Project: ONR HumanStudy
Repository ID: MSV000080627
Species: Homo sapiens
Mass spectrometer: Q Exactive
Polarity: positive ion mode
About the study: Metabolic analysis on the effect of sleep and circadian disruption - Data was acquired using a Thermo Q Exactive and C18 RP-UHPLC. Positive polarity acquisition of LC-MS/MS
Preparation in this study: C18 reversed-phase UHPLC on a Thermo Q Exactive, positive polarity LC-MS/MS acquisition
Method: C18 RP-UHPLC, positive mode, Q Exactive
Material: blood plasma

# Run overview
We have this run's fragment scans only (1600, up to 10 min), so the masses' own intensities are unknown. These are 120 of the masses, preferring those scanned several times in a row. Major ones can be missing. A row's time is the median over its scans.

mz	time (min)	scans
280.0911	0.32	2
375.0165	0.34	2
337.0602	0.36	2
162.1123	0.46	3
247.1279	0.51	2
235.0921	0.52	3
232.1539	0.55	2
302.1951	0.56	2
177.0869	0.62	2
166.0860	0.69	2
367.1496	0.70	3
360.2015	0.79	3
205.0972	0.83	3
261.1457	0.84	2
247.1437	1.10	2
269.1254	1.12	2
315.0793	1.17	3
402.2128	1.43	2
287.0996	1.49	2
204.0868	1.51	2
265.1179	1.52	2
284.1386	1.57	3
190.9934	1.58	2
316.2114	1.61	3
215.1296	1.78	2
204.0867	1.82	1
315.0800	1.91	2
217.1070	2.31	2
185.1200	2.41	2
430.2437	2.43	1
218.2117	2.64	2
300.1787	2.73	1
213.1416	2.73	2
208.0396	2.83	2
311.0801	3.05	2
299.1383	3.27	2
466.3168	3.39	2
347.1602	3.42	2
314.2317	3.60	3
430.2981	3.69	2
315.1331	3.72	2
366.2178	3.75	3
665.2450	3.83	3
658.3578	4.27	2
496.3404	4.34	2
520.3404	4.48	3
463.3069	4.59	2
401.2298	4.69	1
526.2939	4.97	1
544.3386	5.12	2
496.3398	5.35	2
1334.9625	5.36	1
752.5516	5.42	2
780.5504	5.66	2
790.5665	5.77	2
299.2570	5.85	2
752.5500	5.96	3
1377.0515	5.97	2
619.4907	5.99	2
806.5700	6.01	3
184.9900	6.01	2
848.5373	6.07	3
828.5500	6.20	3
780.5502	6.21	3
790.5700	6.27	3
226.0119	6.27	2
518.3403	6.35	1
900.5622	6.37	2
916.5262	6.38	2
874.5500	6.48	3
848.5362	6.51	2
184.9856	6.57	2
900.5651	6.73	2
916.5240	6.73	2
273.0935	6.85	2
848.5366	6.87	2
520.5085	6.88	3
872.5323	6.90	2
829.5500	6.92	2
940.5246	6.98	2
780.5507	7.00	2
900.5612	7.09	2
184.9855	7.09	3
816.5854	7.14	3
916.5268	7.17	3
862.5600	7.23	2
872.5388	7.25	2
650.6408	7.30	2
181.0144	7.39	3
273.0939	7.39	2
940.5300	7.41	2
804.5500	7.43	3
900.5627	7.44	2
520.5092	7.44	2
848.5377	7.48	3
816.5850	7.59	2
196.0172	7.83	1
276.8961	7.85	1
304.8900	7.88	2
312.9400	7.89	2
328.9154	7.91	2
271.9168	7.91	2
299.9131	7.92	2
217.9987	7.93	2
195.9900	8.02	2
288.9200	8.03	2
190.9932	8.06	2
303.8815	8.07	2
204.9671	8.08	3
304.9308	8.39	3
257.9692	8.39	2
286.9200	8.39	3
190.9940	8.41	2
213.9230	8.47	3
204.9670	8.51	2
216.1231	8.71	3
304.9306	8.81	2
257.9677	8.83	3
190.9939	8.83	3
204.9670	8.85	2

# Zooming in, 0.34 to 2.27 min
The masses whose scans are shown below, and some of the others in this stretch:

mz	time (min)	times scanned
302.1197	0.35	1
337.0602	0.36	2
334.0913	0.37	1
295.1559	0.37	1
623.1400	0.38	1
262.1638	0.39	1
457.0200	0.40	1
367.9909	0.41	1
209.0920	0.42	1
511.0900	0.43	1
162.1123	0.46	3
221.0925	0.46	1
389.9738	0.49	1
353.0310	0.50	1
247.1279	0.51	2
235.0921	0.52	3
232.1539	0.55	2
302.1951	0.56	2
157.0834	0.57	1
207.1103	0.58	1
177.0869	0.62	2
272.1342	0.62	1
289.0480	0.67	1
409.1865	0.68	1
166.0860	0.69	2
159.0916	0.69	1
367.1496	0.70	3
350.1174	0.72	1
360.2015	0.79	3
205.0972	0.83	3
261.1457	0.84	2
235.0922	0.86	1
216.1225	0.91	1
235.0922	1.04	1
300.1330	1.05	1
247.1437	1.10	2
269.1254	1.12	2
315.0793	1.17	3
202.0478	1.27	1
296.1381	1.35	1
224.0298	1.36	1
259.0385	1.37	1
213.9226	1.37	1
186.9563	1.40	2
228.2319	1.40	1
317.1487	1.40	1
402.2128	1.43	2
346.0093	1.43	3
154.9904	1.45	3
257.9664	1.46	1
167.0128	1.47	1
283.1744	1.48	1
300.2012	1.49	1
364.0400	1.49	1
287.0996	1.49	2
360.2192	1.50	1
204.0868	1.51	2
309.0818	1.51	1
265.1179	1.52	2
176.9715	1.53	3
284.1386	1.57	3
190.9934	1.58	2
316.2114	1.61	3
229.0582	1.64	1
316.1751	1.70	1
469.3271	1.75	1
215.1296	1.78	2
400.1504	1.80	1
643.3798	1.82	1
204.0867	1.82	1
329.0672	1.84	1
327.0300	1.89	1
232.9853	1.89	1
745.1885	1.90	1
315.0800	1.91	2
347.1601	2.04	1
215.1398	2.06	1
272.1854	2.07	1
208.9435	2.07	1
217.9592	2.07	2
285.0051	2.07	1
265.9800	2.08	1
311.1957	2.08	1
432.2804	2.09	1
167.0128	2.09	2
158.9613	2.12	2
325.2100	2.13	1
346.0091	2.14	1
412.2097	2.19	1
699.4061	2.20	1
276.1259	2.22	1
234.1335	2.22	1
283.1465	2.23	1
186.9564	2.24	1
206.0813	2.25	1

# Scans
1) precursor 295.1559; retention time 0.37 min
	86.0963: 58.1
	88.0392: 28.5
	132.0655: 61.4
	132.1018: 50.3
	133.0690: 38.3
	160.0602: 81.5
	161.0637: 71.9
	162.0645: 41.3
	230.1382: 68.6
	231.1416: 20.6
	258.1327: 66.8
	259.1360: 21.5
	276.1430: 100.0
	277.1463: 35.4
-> C12H24NO7+; most likely C12H23NO7 as [M+H]+. No structure assigned. The selected precursor is its M+1 isotope peak.

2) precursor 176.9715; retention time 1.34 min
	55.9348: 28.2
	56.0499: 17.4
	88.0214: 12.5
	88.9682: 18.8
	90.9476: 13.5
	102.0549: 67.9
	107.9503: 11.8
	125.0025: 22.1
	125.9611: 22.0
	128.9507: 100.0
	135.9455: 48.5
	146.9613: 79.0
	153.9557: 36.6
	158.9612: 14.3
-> Likely inorganic or metal-containing ion.

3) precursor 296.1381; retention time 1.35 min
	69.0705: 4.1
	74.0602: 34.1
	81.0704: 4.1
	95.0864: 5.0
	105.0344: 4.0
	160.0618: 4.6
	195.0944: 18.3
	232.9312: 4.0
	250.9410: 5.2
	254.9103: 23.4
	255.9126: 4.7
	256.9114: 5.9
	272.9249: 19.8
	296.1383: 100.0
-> Fragments with one fitting formula: 95.0864 C7H11+, 81.0704 C6H9+, 74.0602 C3H8NO+, 69.0705 C5H9+. No confident formula. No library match.

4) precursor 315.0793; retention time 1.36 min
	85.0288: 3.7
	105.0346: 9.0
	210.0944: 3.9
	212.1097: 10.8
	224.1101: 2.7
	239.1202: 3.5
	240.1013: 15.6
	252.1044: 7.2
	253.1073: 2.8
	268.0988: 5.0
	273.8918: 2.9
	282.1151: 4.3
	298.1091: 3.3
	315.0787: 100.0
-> Ion formula C10H16N2NaO8+; adduct and structure open. A better scan would help confirm this.

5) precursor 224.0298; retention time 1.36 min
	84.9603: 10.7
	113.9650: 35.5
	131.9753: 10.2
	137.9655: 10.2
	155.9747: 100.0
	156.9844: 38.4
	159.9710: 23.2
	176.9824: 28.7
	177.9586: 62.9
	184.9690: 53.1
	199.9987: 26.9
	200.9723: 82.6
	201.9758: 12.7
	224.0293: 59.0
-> Likely inorganic or metal-containing ion.

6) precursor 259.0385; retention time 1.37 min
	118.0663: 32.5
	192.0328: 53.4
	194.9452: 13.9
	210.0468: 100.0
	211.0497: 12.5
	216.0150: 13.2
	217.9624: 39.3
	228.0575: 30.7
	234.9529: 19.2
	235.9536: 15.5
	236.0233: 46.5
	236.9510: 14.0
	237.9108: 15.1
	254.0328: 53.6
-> Likely metal adduct ion.

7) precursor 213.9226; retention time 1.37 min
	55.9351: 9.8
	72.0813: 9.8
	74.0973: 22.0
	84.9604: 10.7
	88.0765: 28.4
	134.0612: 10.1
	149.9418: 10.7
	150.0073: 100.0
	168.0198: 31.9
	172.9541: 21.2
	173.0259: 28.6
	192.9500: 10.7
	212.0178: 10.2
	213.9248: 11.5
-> Likely inorganic or metal-containing ion. A better scan would help confirm this.

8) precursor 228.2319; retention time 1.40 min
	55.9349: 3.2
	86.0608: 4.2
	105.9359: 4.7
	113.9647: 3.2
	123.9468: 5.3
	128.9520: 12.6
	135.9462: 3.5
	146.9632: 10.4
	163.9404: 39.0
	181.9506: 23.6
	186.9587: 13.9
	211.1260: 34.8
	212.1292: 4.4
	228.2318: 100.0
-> Likely inorganic or metal-containing ion.

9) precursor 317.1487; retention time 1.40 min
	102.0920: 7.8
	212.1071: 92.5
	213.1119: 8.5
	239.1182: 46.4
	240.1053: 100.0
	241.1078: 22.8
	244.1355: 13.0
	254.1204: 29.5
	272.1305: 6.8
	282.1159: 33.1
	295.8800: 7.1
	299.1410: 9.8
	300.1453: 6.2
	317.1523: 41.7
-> Best ion formula, uncertain: C17H21N2O4+.

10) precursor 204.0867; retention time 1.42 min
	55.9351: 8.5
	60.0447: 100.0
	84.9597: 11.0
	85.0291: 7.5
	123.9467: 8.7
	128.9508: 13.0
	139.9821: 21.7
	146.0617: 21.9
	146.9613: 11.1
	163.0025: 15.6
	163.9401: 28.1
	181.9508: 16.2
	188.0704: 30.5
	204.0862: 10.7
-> Best ion formula, uncertain: C8H14NO5+. This ion alone may not settle the call. Some main peaks are unassigned, so the spectrum may be mixed.

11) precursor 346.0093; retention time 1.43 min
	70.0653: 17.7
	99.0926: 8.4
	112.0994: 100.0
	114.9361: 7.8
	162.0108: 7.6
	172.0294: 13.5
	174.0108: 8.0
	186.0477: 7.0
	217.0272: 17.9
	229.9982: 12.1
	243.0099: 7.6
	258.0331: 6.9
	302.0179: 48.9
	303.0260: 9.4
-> Precursor loses CO2 to 302.0179. Fragments with one fitting formula: 99.0926 C5H11N2+, 70.0653 C4H8N+. No confident formula. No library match.

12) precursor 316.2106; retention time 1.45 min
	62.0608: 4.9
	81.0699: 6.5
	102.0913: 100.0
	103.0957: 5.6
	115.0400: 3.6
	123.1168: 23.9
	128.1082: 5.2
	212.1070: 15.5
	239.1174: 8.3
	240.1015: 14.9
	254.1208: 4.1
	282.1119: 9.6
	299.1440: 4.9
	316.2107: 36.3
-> Best ion formula, uncertain: C16H30NO5+. A better scan would help confirm this.
Peak assignments: 316.2107 precursor | 123.1168 C9H15+ (C7H15NO5 lost) | 102.0913 C5H12NO+ | 81.0699 C6H9+ | 62.0608 C2H8NO+

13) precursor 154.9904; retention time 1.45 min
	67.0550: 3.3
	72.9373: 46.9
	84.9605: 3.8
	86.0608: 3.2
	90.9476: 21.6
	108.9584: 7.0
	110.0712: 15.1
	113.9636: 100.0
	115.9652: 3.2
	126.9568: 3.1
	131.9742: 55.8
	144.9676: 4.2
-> Likely inorganic or metal-containing ion.

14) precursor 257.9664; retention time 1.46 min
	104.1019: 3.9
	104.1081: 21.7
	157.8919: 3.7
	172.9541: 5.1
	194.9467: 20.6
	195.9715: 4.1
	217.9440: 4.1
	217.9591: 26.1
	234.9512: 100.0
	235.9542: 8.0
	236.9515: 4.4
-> Likely inorganic or metal-containing ion.

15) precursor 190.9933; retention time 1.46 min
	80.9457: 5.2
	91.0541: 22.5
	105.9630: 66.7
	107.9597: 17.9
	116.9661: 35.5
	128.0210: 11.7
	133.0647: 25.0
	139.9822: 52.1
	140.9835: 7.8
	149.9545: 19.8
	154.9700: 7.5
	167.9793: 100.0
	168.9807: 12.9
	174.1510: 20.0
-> Likely inorganic or metal-containing ion.

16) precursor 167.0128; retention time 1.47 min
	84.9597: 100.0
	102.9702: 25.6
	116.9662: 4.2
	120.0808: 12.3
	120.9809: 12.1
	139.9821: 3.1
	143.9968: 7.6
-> Likely inorganic or metal-containing ion.

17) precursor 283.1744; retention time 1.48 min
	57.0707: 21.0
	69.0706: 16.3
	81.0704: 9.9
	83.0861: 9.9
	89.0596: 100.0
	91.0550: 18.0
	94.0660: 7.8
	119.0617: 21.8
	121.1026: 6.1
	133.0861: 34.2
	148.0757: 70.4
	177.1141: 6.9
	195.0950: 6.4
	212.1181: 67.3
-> [M+H]+ of C12H26O7, probably Hexaethylene glycol, OCCOCCOCCOCCOCCOCCO. A better scan would help confirm this.
Peak assignments: 133.0861 C6H13O3+ (*CCOCCOCCO) | 91.0550 C7H7+ | 89.0596 C4H9O2+ (*CCOCCO) | 83.0861 C6H11+ | 81.0704 C6H9+ | 69.0706 C5H9+ | 57.0707 C4H9+
Ranked candidates for C12H26O7 [M+H]+: 0.78 Hexaethylene glycol, OCCOCCOCCOCCOCCOCCO | 0.22 other

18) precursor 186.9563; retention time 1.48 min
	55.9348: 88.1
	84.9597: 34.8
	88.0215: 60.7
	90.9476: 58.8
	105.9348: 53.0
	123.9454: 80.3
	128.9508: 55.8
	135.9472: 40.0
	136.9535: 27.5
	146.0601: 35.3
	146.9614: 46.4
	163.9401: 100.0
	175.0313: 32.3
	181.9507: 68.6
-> Likely inorganic or metal-containing ion.

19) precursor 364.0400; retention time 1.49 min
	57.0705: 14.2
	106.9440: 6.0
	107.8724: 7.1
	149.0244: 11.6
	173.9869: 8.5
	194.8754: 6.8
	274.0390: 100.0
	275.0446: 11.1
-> Fragments with one fitting formula: 57.0705 C4H9+. Candidate ion formulas, none certain: C15H11FN3O5S+ 0.87. If right, neutral C15H10FN3O5S, [M+H]+. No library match.

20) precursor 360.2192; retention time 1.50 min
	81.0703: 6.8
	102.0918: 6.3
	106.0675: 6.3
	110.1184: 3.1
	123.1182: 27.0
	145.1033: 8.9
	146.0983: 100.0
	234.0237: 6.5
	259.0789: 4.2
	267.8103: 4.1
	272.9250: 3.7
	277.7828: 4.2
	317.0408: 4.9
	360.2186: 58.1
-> Fragments with one fitting formula: 102.0918 C5H12NO+, 81.0703 C6H9+. No confident formula. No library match.

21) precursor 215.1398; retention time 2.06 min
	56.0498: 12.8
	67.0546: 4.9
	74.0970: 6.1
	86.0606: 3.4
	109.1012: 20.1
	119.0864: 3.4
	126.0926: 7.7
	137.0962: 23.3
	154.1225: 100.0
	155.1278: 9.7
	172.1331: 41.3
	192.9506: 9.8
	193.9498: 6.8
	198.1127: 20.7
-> [M+H]+ of C10H18N2O3, probably Dethiobiotin, CC1NC(=O)NC1CCCCCC(=O)O.
Peak assignments: 198.1127 C10H16NO3+ (NH3 lost) | 172.1331 C9H18NO2+ (HNCO lost) | 154.1225 C9H16NO+ (CH3NO2 lost) | 137.0962 C9H13O+ (CH6N2O2 lost) | 109.1012 C8H13+ (C2H6N2O3 lost) | 74.0970 C4H12N+ (C6H7NO3 lost) | 67.0546 C5H7+ (C5H12N2O3 lost) | 56.0498 C3H6N+ (C7H13NO3 lost)
Ranked candidates for C10H18N2O3 [M+H]+: 0.75 Dethiobiotin, CC1NC(=O)NC1CCCCCC(=O)O | 0.25 other

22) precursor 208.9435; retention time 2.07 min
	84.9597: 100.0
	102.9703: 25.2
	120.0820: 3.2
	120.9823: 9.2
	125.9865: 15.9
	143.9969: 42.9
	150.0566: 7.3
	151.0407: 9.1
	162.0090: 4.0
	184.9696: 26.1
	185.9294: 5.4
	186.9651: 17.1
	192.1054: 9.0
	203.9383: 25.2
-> Likely inorganic or metal-containing ion.

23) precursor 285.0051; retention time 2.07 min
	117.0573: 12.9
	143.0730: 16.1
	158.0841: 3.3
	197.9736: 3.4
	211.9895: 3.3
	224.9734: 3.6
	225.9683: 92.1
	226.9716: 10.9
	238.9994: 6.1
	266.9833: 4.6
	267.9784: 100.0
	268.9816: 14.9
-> Best ion formula, uncertain: C11H12BrN2O2+. The selected precursor is its M+2 isotope peak.

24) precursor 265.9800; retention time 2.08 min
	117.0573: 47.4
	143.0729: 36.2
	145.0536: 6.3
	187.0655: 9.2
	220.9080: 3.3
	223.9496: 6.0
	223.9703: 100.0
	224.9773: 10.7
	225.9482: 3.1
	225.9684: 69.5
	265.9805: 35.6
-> Best ion formula, uncertain: C11H9BrNO2+.
Peak assignments: 265.9805 precursor | 224.9773 C9H8BrNO+• | 223.9703 C9H7BrNO+ (C2H2O lost) | 143.0729 C10H9N+• | 117.0573 C8H7N+•

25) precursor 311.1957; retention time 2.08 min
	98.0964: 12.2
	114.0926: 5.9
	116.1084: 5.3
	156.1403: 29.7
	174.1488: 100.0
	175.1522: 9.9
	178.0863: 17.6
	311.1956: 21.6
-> Best ion formula, uncertain: C16H27N2O4+.
Peak assignments: 311.1956 precursor | 178.0863 C10H12NO2+ (C6H15NO2 lost) | 174.1488 C9H20NO2+ (C7H7NO2 lost) | 98.0964 C6H12N+
Ranked candidates for C16H26N2O4 [M+H]+: 0.15 CC(O)CN(CC(C)O)CC(C)OC(=O)Nc1ccccc1 (in silico) | 0.85 other

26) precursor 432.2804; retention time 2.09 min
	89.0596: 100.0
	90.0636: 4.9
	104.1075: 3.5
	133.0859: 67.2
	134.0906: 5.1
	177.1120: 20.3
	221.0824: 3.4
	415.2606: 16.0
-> [M+NH4]+ of C18H38O10, probably Nonaethylene glycol, OCCOCCOCCOCCOCCOCCOCCOCCOCCO. Class: Organooxygen compounds.
Peak assignments: 177.1120 C8H17O4+ (*CCOCCOCCOCCO) | 133.0859 C6H13O3+ (*CCOCCOCCO) | 89.0596 C4H9O2+ (*CCOCCO)
Ranked candidates for C18H38O10 [M+NH4]+: 0.86 Nonaethylene glycol, OCCOCCOCCOCCOCCOCCOCCOCCOCCO | 0.14 other

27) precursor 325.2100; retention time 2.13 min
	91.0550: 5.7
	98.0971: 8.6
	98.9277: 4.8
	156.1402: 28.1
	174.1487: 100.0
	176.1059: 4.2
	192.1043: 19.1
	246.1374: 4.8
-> Fragments with one fitting formula: 98.0971 C6H12N+, 91.0550 C7H7+. No confident formula. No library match.

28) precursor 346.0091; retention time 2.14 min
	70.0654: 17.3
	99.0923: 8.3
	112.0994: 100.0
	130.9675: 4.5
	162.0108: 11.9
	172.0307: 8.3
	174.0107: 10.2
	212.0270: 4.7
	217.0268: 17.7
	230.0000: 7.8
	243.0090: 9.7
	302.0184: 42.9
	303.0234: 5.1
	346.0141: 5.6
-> Precursor loses CO2 to 302.0184. Fragments with one fitting formula: 99.0923 C5H11N2+, 70.0654 C4H8N+. No confident formula. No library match.

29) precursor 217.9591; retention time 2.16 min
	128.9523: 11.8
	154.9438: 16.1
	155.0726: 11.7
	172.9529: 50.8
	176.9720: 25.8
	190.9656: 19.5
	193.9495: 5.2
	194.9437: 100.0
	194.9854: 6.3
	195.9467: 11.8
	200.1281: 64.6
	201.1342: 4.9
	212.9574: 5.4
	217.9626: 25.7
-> Likely inorganic or metal-containing ion.

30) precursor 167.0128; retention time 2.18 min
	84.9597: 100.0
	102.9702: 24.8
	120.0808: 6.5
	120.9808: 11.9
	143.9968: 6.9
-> Likely inorganic or metal-containing ion.

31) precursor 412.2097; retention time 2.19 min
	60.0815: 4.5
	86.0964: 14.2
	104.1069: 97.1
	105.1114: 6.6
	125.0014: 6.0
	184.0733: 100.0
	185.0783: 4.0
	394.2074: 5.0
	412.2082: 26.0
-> Tentatively the lipid LPC 9:1;O (C17H34NO8P, [M+H]+).
Peak assignments: 412.2082 precursor | 184.0733 C5H15NO4P+ | 104.1069 C5H14NO+ | 86.0964 C5H12N+ | 60.0815 C3H10N+

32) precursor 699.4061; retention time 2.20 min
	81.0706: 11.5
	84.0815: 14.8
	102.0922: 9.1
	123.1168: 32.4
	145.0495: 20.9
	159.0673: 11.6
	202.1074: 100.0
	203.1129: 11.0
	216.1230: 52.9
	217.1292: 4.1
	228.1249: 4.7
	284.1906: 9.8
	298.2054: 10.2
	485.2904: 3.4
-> Fragments with one fitting formula: 123.1168 C9H15+, 102.0922 C5H12NO+, 84.0815 C5H10N+, 81.0706 C6H9+. No confident formula. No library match.

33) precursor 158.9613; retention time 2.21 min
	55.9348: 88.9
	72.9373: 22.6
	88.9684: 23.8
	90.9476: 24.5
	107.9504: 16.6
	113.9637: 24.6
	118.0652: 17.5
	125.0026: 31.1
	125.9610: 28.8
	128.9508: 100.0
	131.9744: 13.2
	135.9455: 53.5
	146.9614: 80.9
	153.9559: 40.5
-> Likely salt cluster ion.

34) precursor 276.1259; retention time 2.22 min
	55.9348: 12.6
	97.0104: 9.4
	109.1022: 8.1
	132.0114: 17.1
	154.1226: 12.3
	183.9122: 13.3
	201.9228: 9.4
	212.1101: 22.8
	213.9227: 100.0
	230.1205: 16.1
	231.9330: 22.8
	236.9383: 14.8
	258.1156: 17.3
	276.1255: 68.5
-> Best ion formula, uncertain: C12H22NO4S+. This spectrum alone may not be enough to confirm it. Some main peaks are unassigned, so the spectrum may be mixed.

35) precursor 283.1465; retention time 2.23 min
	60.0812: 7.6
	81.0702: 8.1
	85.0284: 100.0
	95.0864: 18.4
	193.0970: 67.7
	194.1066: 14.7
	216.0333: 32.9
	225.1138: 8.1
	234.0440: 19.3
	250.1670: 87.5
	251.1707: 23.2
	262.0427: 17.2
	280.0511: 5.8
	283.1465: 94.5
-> Fragments with one fitting formula: 95.0864 C7H11+, 85.0284 C4H5O2+, 81.0702 C6H9+, 60.0812 C3H10N+. Candidate ion formulas, none certain: C14H23N2O2S+ 0.20. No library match.

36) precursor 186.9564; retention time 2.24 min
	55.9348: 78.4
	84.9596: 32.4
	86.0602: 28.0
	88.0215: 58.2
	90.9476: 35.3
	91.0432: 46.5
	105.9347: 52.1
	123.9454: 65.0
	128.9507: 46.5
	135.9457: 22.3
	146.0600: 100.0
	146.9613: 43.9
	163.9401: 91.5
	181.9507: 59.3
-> Likely inorganic or metal-containing ion.

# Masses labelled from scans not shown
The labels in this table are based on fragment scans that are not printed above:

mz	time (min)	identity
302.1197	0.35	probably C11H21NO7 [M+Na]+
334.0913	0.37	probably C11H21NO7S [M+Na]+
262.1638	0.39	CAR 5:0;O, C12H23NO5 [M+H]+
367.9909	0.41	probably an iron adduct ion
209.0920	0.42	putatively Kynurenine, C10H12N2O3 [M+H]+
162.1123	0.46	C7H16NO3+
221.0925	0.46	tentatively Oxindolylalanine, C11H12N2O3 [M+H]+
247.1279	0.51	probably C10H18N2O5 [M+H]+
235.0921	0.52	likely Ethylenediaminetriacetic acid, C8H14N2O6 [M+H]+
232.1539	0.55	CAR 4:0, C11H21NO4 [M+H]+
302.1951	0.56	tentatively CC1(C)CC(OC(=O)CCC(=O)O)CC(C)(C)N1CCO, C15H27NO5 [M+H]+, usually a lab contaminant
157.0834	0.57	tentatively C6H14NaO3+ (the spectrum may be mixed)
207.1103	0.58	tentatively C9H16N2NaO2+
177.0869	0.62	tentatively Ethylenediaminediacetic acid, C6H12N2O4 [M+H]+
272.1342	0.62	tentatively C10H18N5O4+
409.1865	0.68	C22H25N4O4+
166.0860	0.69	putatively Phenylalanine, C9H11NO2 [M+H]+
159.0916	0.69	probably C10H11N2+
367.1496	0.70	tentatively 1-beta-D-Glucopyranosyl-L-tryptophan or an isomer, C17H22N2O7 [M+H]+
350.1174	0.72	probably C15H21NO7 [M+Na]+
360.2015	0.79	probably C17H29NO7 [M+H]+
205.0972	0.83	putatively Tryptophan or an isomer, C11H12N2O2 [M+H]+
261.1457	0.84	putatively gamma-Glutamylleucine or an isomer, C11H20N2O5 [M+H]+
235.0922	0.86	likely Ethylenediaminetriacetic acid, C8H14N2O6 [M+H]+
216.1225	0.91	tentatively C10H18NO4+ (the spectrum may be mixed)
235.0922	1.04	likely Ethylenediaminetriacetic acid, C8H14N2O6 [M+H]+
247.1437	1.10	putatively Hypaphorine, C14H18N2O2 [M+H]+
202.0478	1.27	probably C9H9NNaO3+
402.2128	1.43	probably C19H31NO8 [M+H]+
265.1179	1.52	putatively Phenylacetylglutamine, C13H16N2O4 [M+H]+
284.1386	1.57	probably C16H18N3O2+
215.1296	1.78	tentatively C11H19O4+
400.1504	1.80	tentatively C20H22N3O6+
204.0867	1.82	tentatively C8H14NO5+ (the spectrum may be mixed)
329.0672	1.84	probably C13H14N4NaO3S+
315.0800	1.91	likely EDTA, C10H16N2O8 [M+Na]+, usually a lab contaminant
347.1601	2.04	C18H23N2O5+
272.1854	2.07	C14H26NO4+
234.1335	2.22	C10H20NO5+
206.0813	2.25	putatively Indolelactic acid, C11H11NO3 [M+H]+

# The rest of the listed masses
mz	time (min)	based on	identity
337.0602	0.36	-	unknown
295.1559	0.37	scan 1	perhaps an isotope peak of C12H24NO7+
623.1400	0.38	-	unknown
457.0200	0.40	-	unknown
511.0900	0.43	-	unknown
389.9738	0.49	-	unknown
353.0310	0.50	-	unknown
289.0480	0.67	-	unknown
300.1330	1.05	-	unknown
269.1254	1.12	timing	probably [M+Na]+ of the molecule that gives 247.1437 (putatively Hypaphorine)
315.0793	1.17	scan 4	probably C10H16N2NaO8+
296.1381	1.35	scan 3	unknown
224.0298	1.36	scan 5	probably an inorganic or metal-containing ion
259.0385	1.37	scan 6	probably a metal adduct ion
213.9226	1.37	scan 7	probably an inorganic or metal-containing ion
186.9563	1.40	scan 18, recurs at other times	probably an inorganic or metal-containing ion (perhaps background, or a peak's tail)
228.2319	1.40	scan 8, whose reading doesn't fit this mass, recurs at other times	unknown (perhaps background, or a peak's tail)
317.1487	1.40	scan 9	tentatively C17H21N2O4+
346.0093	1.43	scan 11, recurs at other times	unknown (perhaps background, or a peak's tail)
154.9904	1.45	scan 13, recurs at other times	probably an inorganic or metal-containing ion (perhaps background, or a peak's tail)
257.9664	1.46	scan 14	probably an inorganic or metal-containing ion
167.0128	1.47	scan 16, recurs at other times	probably an inorganic or metal-containing ion (perhaps background, or a peak's tail)
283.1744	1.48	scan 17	likely Hexaethylene glycol, C12H26O7 [M+H]+, usually a lab contaminant
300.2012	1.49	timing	probably [M+NH4]+ of the molecule that gives 283.1744 (likely Hexaethylene glycol), usually a lab contaminant
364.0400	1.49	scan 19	unknown
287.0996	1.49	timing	probably [M+Na]+ of the molecule that gives 265.1179 (putatively Phenylacetylglutamine)
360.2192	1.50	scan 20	unknown
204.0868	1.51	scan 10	tentatively C8H14NO5+ (the spectrum may be mixed)
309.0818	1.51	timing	probably [M+2Na-H]+ of the molecule that gives 265.1179 (putatively Phenylacetylglutamine)
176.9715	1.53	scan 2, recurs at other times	probably an inorganic or metal-containing ion (perhaps background, or a peak's tail)
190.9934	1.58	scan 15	probably an inorganic or metal-containing ion
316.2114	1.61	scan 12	tentatively C16H30NO5+
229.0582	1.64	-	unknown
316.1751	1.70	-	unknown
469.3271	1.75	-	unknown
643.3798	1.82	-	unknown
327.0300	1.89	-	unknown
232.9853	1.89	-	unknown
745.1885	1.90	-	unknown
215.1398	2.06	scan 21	likely Dethiobiotin, C10H18N2O3 [M+H]+
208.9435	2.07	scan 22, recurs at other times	probably an inorganic or metal-containing ion (perhaps background, or a peak's tail)
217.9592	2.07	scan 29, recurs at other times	probably an inorganic or metal-containing ion (perhaps background, or a peak's tail)
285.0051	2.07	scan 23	perhaps an isotope peak of C11H12BrN2O2+
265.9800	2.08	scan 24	tentatively C11H9BrNO2+
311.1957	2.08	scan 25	tentatively C16H27N2O4+
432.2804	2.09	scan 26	likely Nonaethylene glycol, C18H38O10 [M+NH4]+, usually a lab contaminant
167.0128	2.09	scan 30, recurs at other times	probably an inorganic or metal-containing ion (perhaps background, or a peak's tail)
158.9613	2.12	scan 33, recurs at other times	probably a salt cluster ion (perhaps background, or a peak's tail)
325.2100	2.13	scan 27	unknown
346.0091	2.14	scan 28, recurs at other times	unknown (perhaps background, or a peak's tail)
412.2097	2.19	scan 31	tentatively LPC 9:1;O, C17H34NO8P [M+H]+
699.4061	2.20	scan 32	unknown
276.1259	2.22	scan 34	tentatively C12H22NO4S+ (the spectrum may be mixed)
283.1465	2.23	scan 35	unknown
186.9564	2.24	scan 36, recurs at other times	probably an inorganic or metal-containing ion (perhaps background, or a peak's tail)

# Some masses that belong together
- At 1.10 min, 2 masses probably come from one molecule, putatively Hypaphorine (C14H18N2O2): 247.1437 [M+H]+ and 269.1254 [M+Na]+.
- At 1.48 min, 2 masses probably come from one molecule, likely Hexaethylene glycol (C12H26O7), usually a lab contaminant: 283.1744 [M+H]+ and 300.2012 [M+NH4]+.
- At 1.52 min, 3 masses probably come from one molecule, putatively Phenylacetylglutamine (C13H16N2O4): 265.1179 [M+H]+, 287.0996 [M+Na]+ and 309.0818 [M+2Na-H]+.